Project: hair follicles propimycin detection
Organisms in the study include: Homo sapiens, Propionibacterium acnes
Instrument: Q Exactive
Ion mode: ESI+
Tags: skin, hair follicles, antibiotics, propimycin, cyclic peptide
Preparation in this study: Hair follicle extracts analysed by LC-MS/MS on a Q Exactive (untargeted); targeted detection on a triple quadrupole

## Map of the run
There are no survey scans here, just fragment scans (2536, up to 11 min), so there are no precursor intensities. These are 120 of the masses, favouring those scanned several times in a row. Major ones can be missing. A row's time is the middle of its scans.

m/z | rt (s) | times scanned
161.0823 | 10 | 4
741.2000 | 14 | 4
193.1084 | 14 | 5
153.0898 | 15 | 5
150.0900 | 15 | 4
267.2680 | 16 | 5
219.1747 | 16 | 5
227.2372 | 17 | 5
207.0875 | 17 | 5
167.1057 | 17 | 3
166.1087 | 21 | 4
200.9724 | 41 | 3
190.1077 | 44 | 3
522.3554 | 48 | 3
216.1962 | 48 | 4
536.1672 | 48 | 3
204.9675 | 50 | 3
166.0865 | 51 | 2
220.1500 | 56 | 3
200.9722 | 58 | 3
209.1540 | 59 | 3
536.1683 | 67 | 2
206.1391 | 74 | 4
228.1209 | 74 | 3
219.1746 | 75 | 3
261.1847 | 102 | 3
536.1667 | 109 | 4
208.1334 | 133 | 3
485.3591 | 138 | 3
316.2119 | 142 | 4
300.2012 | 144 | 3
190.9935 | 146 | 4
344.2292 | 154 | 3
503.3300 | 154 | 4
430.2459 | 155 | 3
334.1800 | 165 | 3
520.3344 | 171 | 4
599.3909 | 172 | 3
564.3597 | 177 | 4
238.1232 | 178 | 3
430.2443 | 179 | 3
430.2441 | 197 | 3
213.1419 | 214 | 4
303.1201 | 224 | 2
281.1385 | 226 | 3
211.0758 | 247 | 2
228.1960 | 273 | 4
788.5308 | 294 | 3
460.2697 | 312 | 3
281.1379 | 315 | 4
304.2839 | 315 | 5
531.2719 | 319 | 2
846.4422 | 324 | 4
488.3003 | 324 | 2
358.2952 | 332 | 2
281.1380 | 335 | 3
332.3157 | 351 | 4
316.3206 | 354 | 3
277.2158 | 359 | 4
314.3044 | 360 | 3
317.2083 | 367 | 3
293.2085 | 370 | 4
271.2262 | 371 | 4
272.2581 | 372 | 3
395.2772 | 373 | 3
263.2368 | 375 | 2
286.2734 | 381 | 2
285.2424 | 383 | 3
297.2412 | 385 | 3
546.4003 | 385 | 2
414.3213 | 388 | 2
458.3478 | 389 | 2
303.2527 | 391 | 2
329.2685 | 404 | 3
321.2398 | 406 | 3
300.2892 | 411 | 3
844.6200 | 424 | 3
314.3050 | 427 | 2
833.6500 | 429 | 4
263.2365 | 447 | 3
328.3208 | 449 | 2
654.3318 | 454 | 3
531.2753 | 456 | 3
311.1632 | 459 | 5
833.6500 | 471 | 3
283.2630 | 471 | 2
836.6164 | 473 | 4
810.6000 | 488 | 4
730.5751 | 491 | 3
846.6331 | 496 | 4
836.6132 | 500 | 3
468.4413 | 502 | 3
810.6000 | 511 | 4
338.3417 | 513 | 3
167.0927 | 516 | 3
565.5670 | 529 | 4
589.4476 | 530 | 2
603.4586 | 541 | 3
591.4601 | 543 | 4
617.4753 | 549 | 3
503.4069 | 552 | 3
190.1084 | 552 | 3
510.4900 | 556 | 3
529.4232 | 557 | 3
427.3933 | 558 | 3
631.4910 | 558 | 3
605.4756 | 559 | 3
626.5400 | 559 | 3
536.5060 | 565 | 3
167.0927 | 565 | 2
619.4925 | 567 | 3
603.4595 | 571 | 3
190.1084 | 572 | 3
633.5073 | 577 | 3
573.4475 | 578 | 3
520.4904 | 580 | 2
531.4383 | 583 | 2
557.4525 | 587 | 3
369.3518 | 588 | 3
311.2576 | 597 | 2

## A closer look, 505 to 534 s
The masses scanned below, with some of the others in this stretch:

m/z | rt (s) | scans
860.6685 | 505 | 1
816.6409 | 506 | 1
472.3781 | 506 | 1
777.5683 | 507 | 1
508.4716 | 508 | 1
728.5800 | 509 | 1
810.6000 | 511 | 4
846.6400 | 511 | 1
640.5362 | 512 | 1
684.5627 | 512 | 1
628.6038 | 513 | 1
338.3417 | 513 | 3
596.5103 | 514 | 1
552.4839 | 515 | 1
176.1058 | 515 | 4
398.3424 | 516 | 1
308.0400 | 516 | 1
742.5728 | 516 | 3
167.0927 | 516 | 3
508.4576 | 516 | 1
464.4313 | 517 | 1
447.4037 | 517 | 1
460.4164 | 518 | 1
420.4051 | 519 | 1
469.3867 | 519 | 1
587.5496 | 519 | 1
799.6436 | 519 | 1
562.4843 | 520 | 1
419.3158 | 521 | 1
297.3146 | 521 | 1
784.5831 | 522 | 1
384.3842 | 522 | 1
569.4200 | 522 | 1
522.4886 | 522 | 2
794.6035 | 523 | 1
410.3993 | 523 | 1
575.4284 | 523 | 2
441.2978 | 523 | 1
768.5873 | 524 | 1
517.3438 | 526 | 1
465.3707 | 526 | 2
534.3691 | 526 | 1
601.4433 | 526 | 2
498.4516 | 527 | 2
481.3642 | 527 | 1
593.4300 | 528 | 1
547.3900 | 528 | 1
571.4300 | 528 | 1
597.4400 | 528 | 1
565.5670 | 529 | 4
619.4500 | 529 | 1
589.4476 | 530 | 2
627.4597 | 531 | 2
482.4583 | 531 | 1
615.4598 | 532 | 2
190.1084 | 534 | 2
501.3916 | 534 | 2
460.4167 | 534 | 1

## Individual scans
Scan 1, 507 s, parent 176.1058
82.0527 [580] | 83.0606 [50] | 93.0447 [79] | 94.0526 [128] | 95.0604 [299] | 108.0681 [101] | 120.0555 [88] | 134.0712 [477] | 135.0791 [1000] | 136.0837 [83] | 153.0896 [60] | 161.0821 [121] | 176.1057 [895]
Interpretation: No confident formula. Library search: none.

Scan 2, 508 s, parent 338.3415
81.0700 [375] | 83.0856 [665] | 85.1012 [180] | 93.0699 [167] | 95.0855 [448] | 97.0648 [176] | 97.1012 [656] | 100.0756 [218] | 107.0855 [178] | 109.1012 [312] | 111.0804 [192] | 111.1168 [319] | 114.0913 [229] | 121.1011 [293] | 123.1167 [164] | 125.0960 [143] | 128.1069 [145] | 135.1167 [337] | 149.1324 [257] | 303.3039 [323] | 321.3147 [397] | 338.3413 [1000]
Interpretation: Ion C22H44NO+, likely [M+H]+ of C22H43NO; structure open. Estimated probability 0.98. Class: Fatty Acyls.
Annotated peaks:
- 81.0700 C6H9+
- 83.0856 C6H11+
- 85.1012 C6H13+
- 93.0699 C7H9+
- 95.0855 C7H11+
- 97.0648 C6H9O+
- 97.1012 C7H13+
- 100.0756 C5H10NO+
- 107.0855 C8H11+
- 109.1012 C8H13+
- 111.0804 C7H11O+
- 111.1168 C8H15+
- 114.0913 C6H12NO+
- 125.0960 C8H13O+
- 128.1069 C7H14NO+
- 135.1167 C10H15+
- 149.1324 C11H17+
- 303.3039 C22H39+ loss of H2O + NH3
- 321.3147 C22H41O+ loss of NH3
- 338.3413 C22H44NO+ precursor

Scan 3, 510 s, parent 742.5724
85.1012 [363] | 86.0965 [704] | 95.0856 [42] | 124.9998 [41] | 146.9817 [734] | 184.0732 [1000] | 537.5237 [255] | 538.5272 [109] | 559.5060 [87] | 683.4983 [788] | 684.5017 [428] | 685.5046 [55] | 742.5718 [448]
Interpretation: Likely the lipid PC O-34:3 (C42H80NO7P, [M+H]+). Estimated probability 0.73.
Annotated peaks:
- 85.1012 C6H13+
- 86.0965 C5H12N+
- 95.0856 C7H11+
- 124.9998 C2H6O4P+
- 184.0732 C5H15NO4P+
- 537.5237 C35H69O3+
- 559.5060 C37H67O3+
- 683.4983 C39H72O7P+ loss of C3H9N
- 742.5718 C42H81NO7P+ precursor

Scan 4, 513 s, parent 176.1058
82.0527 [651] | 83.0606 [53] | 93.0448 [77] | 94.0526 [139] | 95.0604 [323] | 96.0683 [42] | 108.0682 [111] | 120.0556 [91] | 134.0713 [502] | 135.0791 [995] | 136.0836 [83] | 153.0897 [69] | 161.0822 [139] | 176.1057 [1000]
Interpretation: No confident formula. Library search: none.

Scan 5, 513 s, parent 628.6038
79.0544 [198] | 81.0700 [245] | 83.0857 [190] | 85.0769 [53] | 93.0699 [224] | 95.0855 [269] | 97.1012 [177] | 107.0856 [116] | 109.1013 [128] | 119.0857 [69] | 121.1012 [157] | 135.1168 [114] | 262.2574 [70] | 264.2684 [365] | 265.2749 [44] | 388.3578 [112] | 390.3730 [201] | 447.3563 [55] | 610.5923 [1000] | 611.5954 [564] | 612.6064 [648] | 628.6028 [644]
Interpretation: Cer 18:1;O2/24:2, C42H79NO3, [M+H-H2O]+; ceramide by its class-specific fragments. Double-bond positions are not determined.
Annotated peaks:
- 79.0544 C6H7+
- 81.0700 C6H9+
- 83.0857 C6H11+
- 93.0699 C7H9+
- 95.0855 C7H11+
- 97.1012 C7H13+
- 107.0856 C8H11+
- 109.1013 C8H13+
- 119.0857 C9H11+
- 135.1168 C10H15+
- 264.2684 C18H34N+
- 388.3578 C26H46NO+
- 390.3730 C26H48NO+
- 610.5923 C42H76NO+ loss of H2O
- 628.6028 C42H78NO2+ precursor

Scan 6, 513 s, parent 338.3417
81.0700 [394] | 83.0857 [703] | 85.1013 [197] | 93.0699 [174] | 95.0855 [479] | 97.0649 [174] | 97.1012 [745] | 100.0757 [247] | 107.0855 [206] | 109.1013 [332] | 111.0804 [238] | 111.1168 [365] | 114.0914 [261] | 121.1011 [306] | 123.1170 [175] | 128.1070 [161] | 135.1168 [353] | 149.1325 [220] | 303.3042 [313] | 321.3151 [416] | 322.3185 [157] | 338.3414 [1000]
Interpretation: Ion C22H44NO+, likely [M+H]+ of C22H43NO; structure open. Estimated probability 0.98.
Annotated peaks:
- 81.0700 C6H9+
- 83.0857 C6H11+
- 85.1013 C6H13+
- 93.0699 C7H9+
- 95.0855 C7H11+
- 97.0649 C6H9O+
- 97.1012 C7H13+
- 100.0757 C5H10NO+
- 107.0855 C8H11+
- 109.1013 C8H13+
- 111.0804 C7H11O+
- 111.1168 C8H15+
- 114.0914 C6H12NO+
- 128.1070 C7H14NO+
- 135.1168 C10H15+
- 149.1325 C11H17+
- 303.3042 C22H39+ loss of H2O + NH3
- 321.3151 C22H41O+ loss of NH3
- 338.3414 C22H44NO+ precursor

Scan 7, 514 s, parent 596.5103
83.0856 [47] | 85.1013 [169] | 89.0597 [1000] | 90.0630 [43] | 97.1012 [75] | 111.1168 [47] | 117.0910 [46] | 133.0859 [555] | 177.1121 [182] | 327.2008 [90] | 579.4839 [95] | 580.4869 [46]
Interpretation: Tentatively CCCCCCCCCCCCCCCCCCOCCOCCOCCOCCOCCOCCOCCO or a related isomer (C32H66O8, [M+NH4]+). Estimated probability 0.66. Class: Organooxygen compounds.
Annotated peaks:
- 83.0856 C6H11+
- 85.1013 C6H13+
- 97.1012 C7H13+
- 111.1168 C8H15+
- 117.0910 C6H13O2+
- 327.2008 C14H31O8+
- 579.4839 C32H67O8+ loss of NH3

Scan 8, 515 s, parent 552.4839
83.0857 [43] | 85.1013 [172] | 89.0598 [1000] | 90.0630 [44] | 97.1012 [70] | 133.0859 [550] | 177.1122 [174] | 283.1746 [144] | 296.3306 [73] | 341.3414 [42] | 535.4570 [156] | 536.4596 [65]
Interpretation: [M+NH4]+ of C30H62O7; probably CCCCCCCCCCCCCCCCCCOCCOCCOCCOCCOCCOCCO or a near isomer. Estimated probability 0.71. Class: Organooxygen compounds.
Annotated peaks:
- 83.0857 C6H11+
- 85.1013 C6H13+
- 97.1012 C7H13+
- 283.1746 C12H27O7+
- 296.3306 C20H42N+
- 535.4570 C30H63O7+ loss of NH3

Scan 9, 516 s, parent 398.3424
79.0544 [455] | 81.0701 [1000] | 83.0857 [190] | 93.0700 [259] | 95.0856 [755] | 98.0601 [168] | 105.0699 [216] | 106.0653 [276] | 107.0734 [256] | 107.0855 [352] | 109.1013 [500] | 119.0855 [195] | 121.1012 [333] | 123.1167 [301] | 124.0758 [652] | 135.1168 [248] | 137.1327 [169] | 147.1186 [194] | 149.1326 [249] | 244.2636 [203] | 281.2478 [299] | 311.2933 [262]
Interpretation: Best ion formula, uncertain: C27H44NO+. Estimated probability 0.84.
Candidates, with the chance of each:
- Solanidine, CC1CCC2C(C)C3C(CC4C5CC=C6CC(O)CCC6(C)C5CCC43C)N2C1 as [M+H]+, p=0.25
- CC(C)CCCC(C)C1CCC2C3CC(=NO)C4=CC(O)CCC4(C)C3CCC12C as [M+H-H2O]+, p=0.04
- not listed, p=0.71
Annotated peaks:
- 79.0544 C6H7+
- 81.0701 C6H9+
- 83.0857 C6H11+
- 93.0700 C7H9+
- 95.0856 C7H11+
- 98.0601 C5H8NO+
- 105.0699 C8H9+
- 106.0653 C7H8N+
- 107.0734 C7H9N+•
- 107.0855 C8H11+
- 109.1013 C8H13+
- 119.0855 C9H11+
- 124.0758 C7H10NO+
- 135.1168 C10H15+
- 137.1327 C10H17+
- 149.1326 C11H17+
- 244.2636 C15H34NO+

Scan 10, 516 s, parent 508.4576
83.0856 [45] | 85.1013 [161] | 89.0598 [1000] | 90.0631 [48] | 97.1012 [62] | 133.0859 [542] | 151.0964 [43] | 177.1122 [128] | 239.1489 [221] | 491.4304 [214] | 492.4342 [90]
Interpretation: Tentatively 2-[2-[2-[2-(2-octadecoxyethoxy)ethoxy]ethoxy]ethoxy]ethanol, CCCCCCCCCCCCCCCCCCOCCOCCOCCOCCOCCO or a related isomer (C28H58O6, [M+NH4]+). Estimated probability 0.59. Class: Organooxygen compounds.
Annotated peaks:
- 83.0856 C6H11+
- 85.1013 C6H13+
- 97.1012 C7H13+
- 151.0964 C6H15O4+
- 239.1489 C10H23O6+
- 491.4304 C28H59O6+ loss of NH3

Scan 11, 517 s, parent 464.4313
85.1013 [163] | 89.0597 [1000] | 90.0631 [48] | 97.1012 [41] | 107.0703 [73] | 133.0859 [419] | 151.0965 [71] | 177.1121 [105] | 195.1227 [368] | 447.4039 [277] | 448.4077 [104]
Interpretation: Tentatively 2-[2-[2-(2-octadecoxyethoxy)ethoxy]ethoxy]ethanol, CCCCCCCCCCCCCCCCCCOCCOCCOCCOCCO or a related isomer (C26H54O5, [M+NH4]+). Estimated probability 0.69. Class: Organooxygen compounds.
Annotated peaks:
- 85.1013 C6H13+
- 97.1012 C7H13+
- 107.0703 C4H11O3+
- 151.0965 C6H15O4+
- 195.1227 C8H19O5+
- 447.4039 C26H55O5+ loss of NH3

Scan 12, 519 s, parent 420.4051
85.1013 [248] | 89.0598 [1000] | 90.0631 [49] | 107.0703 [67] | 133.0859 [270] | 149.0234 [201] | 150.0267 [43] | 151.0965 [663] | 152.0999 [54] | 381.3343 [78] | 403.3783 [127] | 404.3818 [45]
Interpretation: Tentatively 2-[2-(2-octadecoxyethoxy)ethoxy]ethanol, CCCCCCCCCCCCCCCCCCOCCOCCOCCO or a related isomer (C24H50O4, [M+NH4]+). Estimated probability 0.65.
Annotated peaks:
- 85.1013 C6H13+
- 107.0703 C4H11O3+
- 151.0965 C6H15O4+
- 403.3783 C24H51O4+ loss of NH3

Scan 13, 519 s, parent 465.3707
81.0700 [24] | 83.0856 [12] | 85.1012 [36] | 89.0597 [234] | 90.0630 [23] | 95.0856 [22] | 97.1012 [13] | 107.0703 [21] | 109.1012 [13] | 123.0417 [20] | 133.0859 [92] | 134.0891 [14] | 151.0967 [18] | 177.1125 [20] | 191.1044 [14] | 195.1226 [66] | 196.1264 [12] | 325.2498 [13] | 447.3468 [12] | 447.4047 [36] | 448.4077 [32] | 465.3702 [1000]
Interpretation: Ion C30H50NaO2+, likely [M+Na]+ of C30H50O2; structure open. Estimated probability 0.89. Class: Prenol lipids. Another ion of the same compound would help confirm this.
Annotated peaks:
- 81.0700 C6H9+
- 83.0856 C6H11+
- 85.1012 C6H13+
- 95.0856 C7H11+
- 97.1012 C7H13+
- 109.1012 C8H13+
- 123.0417 C5H8NaO2+
- 191.1044 C10H16NaO2+
- 325.2498 C21H34NaO+
- 465.3702 C30H50NaO2+ precursor

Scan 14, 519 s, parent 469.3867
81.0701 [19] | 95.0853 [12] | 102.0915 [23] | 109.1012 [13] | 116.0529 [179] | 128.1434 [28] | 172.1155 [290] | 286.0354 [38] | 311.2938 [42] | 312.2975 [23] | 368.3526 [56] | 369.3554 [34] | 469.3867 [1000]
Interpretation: Comes out with scan 11, and the two masses fit one molecule, C26H54O5, as [M+NH4]+ there and [M+Na]+ here. So this ion is probably C26H54NaO5+.

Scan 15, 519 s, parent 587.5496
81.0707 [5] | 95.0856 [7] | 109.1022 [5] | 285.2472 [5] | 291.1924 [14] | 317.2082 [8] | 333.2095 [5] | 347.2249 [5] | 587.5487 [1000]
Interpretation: The ion is C36H72N2NaO2+. Another ion of the same compound would help confirm this.

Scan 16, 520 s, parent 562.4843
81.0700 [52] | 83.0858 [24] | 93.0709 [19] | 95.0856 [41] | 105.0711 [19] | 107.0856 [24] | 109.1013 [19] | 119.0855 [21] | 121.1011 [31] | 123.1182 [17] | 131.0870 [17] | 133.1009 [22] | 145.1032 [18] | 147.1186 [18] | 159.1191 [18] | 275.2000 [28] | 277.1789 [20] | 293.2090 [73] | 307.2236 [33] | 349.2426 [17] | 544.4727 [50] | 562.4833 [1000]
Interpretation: Best ion formula, uncertain: C35H64NO4+. Estimated probability 0.55.
Annotated peaks:
- 81.0700 C6H9+
- 83.0858 C6H11+
- 93.0709 C7H9+
- 95.0856 C7H11+
- 107.0856 C8H11+
- 109.1013 C8H13+
- 119.0855 C9H11+
- 133.1009 C10H13+
- 275.2000 C18H27O2+
- 277.1789 C17H25O3+
- 544.4727 C35H62NO3+ loss of H2O
- 562.4833 C35H64NO4+ precursor

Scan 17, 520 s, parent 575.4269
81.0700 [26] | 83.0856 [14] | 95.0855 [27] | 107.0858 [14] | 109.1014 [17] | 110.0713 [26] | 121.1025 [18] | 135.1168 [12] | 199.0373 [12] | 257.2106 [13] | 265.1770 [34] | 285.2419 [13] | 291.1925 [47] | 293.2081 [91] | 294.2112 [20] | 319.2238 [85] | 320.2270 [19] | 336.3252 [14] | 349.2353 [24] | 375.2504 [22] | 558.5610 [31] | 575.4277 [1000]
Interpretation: Best ion formula, uncertain: C33H60NaO6+.
Annotated peaks:
- 81.0700 C6H9+
- 83.0856 C6H11+
- 95.0855 C7H11+
- 107.0858 C8H11+
- 109.1014 C8H13+
- 135.1168 C10H15+
- 257.2106 C15H29O3+
- 265.1770 C14H26NaO3+
- 285.2419 C17H33O3+
- 291.1925 C16H28NaO3+
- 293.2081 C16H30NaO3+
- 319.2238 C18H32NaO3+
- 375.2504 C21H36NaO4+
- 575.4277 C33H60NaO6+ precursor

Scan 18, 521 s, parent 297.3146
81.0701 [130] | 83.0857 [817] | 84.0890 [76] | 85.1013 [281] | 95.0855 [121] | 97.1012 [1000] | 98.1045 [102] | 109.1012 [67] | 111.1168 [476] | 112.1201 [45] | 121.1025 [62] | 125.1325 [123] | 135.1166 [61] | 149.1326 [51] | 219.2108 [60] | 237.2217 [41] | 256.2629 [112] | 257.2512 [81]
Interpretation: Best ion formula, uncertain: C20H41O+. Estimated probability 0.78.
Annotated peaks:
- 81.0701 C6H9+
- 83.0857 C6H11+
- 85.1013 C6H13+
- 95.0855 C7H11+
- 97.1012 C7H13+
- 109.1012 C8H13+
- 111.1168 C8H15+
- 125.1325 C9H17+

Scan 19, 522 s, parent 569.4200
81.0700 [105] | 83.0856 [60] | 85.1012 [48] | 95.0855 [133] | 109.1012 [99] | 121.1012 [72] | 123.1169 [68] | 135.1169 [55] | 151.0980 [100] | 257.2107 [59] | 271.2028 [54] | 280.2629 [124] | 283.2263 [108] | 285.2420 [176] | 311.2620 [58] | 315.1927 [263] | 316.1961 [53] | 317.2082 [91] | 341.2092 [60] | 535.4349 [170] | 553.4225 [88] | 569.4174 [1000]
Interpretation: Mass differences fit H2S to 535.4349. Fragments with one fitting formula: 135.1169 C10H15+, 109.1012 C8H13+, 95.0855 C7H11+, 85.1012 C6H13+, 83.0856 C6H11+, 81.0700 C6H9+. No confident formula. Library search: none.

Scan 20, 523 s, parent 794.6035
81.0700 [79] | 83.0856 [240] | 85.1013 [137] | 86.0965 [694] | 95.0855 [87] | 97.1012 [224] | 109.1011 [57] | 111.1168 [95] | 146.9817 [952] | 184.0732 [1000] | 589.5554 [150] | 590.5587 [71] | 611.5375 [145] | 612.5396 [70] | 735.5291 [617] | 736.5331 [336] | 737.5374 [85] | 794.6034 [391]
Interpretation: Best ion formula, uncertain: C44H86NNaO7P+. Estimated probability 0.89. Class: Glycerophospholipids. This scan alone may not settle the call.
Annotated peaks:
- 81.0700 C6H9+
- 83.0856 C6H11+
- 85.1013 C6H13+
- 86.0965 C5H12N+
- 95.0855 C7H11+
- 97.1012 C7H13+
- 109.1011 C8H13+
- 111.1168 C8H15+
- 146.9817 C2H5NaO4P+
- 735.5291 C41H77NaO7P+ loss of C3H9N
- 794.6034 C44H86NNaO7P+ precursor

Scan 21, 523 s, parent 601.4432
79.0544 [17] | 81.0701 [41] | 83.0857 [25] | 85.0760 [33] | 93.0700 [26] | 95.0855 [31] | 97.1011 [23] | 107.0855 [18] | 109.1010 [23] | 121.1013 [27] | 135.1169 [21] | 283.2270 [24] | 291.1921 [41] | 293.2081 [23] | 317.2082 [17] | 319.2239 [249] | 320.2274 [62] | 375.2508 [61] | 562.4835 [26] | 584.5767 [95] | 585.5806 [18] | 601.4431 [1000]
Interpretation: Best ion formula, uncertain: C35H62NaO6+.
Annotated peaks:
- 79.0544 C6H7+
- 81.0701 C6H9+
- 83.0857 C6H11+
- 93.0700 C7H9+
- 95.0855 C7H11+
- 97.1011 C7H13+
- 107.0855 C8H11+
- 109.1010 C8H13+
- 135.1169 C10H15+
- 283.2270 C17H31O3+
- 291.1921 C16H28NaO3+
- 293.2081 C16H30NaO3+
- 317.2082 C18H30NaO3+
- 319.2239 C18H32NaO3+
- 601.4431 C35H62NaO6+ precursor

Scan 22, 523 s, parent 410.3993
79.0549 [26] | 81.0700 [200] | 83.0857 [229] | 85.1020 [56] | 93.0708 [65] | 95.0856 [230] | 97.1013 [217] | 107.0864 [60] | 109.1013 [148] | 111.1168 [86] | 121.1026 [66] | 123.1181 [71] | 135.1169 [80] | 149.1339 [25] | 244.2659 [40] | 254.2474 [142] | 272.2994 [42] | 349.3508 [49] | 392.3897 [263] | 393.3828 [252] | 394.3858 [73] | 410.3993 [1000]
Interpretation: Best ion formula, uncertain: C26H52NO2+. Estimated probability 0.70.
Annotated peaks:
- 79.0549 C6H7+
- 81.0700 C6H9+
- 83.0857 C6H11+
- 85.1020 C6H13+
- 93.0708 C7H9+
- 95.0856 C7H11+
- 97.1013 C7H13+
- 107.0864 C8H11+
- 109.1013 C8H13+
- 111.1168 C8H15+
- 135.1169 C10H15+
- 254.2474 C16H32NO+
- 392.3897 C26H50NO+ loss of H2O
- 410.3993 C26H52NO2+ precursor

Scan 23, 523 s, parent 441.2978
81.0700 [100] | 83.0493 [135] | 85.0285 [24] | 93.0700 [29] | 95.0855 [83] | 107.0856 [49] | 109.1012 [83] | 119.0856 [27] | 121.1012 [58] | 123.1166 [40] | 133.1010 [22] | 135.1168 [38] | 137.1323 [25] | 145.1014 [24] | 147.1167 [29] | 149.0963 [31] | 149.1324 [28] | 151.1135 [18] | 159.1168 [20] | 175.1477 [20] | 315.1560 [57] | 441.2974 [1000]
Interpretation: Ion C26H42NaO4+, likely [M+Na]+ of C26H42O4; structure open. Another ion of the same compound would help confirm this. Estimated probability 0.85.
Annotated peaks:
- 81.0700 C6H9+
- 83.0493 C5H7O+
- 85.0285 C4H5O2+
- 93.0700 C7H9+
- 95.0855 C7H11+
- 107.0856 C8H11+
- 109.1012 C8H13+
- 119.0856 C9H11+
- 133.1010 C10H13+
- 135.1168 C10H15+
- 137.1323 C10H17+
- 145.1014 C11H13+
- 147.1167 C11H15+
- 149.0963 C10H13O+
- 149.1324 C11H17+
- 159.1168 C12H15+
- 175.1477 C13H19+
- 315.1560 C17H24NaO4+
- 441.2974 C26H42NaO4+ precursor

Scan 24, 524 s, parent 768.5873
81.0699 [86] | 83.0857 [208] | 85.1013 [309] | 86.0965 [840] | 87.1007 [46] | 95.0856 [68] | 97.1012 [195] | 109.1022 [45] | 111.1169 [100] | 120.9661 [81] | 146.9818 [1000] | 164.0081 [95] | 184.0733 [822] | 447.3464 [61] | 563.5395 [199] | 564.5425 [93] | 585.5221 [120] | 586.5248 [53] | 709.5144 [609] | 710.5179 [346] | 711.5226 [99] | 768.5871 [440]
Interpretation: Best ion formula, uncertain: C42H84NNaO7P+. Estimated probability 0.85.
Annotated peaks:
- 81.0699 C6H9+
- 83.0857 C6H11+
- 85.1013 C6H13+
- 86.0965 C5H12N+
- 95.0856 C7H11+
- 97.1012 C7H13+
- 109.1022 C8H13+
- 111.1169 C8H15+
- 146.9818 C2H5NaO4P+
- 164.0081 C2H8NNaO4P+
- 447.3464 C26H48NaO4+
- 709.5144 C39H75NaO7P+ loss of C3H9N
- 768.5871 C42H84NNaO7P+ precursor

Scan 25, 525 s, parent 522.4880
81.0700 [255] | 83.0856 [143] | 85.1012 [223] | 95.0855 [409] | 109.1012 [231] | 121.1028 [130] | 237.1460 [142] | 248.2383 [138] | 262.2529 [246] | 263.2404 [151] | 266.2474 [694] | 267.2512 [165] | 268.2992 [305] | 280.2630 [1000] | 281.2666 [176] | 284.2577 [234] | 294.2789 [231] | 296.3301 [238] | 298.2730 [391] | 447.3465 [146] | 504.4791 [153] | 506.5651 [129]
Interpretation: The ion is C33H64NO3+. Estimated probability 0.96.
Annotated peaks:
- 81.0700 C6H9+
- 83.0856 C6H11+
- 85.1012 C6H13+
- 95.0855 C7H11+
- 109.1012 C8H13+
- 248.2383 C17H30N+
- 262.2529 C18H32N+
- 266.2474 C17H32NO+
- 268.2992 C18H38N+
- 280.2630 C18H34NO+
- 284.2577 C17H34NO2+
- 294.2789 C19H36NO+
- 296.3301 C20H42N+
- 298.2730 C18H36NO2+
- 504.4791 C33H62NO2+ loss of H2O

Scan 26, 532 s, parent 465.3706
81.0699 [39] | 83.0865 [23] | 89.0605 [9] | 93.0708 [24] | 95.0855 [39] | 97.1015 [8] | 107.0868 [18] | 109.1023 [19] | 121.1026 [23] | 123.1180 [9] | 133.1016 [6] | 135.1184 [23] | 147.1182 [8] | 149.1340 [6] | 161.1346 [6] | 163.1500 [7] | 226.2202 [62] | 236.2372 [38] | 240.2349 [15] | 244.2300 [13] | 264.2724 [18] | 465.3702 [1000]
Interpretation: The ion is C30H50NaO2+. Another ion of the same compound would help confirm this.

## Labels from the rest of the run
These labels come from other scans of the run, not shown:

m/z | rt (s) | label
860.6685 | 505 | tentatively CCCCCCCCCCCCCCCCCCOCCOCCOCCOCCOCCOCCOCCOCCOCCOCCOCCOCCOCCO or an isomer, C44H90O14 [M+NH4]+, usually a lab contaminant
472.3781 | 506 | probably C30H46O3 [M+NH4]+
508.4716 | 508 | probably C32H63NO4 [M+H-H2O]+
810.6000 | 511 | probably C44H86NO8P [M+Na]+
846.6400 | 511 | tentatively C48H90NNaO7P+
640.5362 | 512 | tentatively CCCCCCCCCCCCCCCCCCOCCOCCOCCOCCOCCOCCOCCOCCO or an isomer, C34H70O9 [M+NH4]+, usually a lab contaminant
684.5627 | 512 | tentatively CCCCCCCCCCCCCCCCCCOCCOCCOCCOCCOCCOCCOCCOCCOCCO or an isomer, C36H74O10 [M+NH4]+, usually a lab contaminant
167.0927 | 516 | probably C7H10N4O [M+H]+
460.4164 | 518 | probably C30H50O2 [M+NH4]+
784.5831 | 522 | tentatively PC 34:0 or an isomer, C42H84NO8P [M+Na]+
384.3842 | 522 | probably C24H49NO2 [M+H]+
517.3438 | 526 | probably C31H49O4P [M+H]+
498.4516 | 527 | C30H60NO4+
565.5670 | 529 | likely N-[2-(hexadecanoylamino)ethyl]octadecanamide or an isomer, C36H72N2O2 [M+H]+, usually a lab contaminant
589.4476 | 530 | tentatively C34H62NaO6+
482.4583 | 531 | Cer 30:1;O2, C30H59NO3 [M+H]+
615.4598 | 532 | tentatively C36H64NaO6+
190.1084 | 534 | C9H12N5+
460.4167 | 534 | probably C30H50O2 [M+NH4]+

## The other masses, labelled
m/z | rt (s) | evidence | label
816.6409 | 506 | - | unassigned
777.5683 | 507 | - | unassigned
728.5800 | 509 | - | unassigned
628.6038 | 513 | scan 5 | Cer 18:1;O2/24:2, C42H79NO3 [M+H-H2O]+
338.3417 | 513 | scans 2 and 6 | probably C22H43NO [M+H]+
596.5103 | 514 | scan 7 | tentatively CCCCCCCCCCCCCCCCCCOCCOCCOCCOCCOCCOCCOCCO or an isomer, C32H66O8 [M+NH4]+, usually a lab contaminant
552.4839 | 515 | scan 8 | likely CCCCCCCCCCCCCCCCCCOCCOCCOCCOCCOCCOCCO or an isomer, C30H62O7 [M+NH4]+, usually a lab contaminant
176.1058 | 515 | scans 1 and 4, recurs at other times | unassigned (perhaps background, or a peak's tail)
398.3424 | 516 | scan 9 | tentatively C27H44NO+
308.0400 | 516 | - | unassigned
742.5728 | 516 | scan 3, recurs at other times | likely PC O-34:3, C42H80NO7P [M+H]+ (perhaps background, or a peak's tail)
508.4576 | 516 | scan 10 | tentatively 2-[2-[2-[2-(2-octadecoxyethoxy)ethoxy]ethoxy]ethoxy]ethanol or an isomer, C28H58O6 [M+NH4]+, usually a lab contaminant
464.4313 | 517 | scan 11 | tentatively 2-[2-[2-(2-octadecoxyethoxy)ethoxy]ethoxy]ethanol or an isomer, C26H54O5 [M+NH4]+, usually a lab contaminant
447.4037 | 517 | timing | probably [M+H]+ of the molecule that gives 464.4313 (C26H54O5), usually a lab contaminant
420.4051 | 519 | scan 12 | tentatively 2-[2-(2-octadecoxyethoxy)ethoxy]ethanol or an isomer, C24H50O4 [M+NH4]+, usually a lab contaminant
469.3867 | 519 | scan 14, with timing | probably [M+Na]+ of the molecule that gives 464.4313 (C26H54O5), usually a lab contaminant
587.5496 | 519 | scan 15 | probably C36H72N2NaO2+
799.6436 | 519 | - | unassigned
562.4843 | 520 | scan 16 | tentatively C35H64NO4+
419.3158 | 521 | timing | probably [M+H]+ of the molecule that gives 441.2978 (C26H42O4)
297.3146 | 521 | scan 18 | tentatively C20H41O+
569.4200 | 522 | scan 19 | unassigned
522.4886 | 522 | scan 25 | C33H64NO3+
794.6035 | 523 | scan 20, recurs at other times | tentatively C44H86NNaO7P+ (perhaps background, or a peak's tail)
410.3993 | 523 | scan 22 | tentatively C26H52NO2+
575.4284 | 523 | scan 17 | tentatively C33H60NaO6+
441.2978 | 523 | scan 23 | probably C26H42O4 [M+Na]+
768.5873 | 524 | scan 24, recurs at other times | tentatively C42H84NNaO7P+ (perhaps background, or a peak's tail)
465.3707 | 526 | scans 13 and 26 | probably C30H50O2 [M+Na]+
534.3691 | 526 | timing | probably [M+NH4]+ of the molecule that gives 517.3438 (C31H49O4P)
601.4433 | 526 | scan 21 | tentatively C35H62NaO6+
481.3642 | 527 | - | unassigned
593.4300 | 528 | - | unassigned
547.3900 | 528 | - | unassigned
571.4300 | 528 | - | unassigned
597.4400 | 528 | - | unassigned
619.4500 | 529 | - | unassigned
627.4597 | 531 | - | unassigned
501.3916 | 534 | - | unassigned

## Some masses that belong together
- At 517 s, 3 masses probably come from one molecule, tentatively 2-[2-[2-(2-octadecoxyethoxy)ethoxy]ethoxy]ethanol or an isomer (C26H54O5), usually a lab contaminant: 464.4313 [M+NH4]+, 447.4037 [M+H]+ and 469.3867 [M+Na]+.
- At 523 s, 2 masses probably come from one molecule, C26H42O4: 441.2978 [M+Na]+ and 419.3158 [M+H]+.
- At 526 s, 2 masses probably come from one molecule, C31H49O4P: 517.3438 [M+H]+ and 534.3691 [M+NH4]+.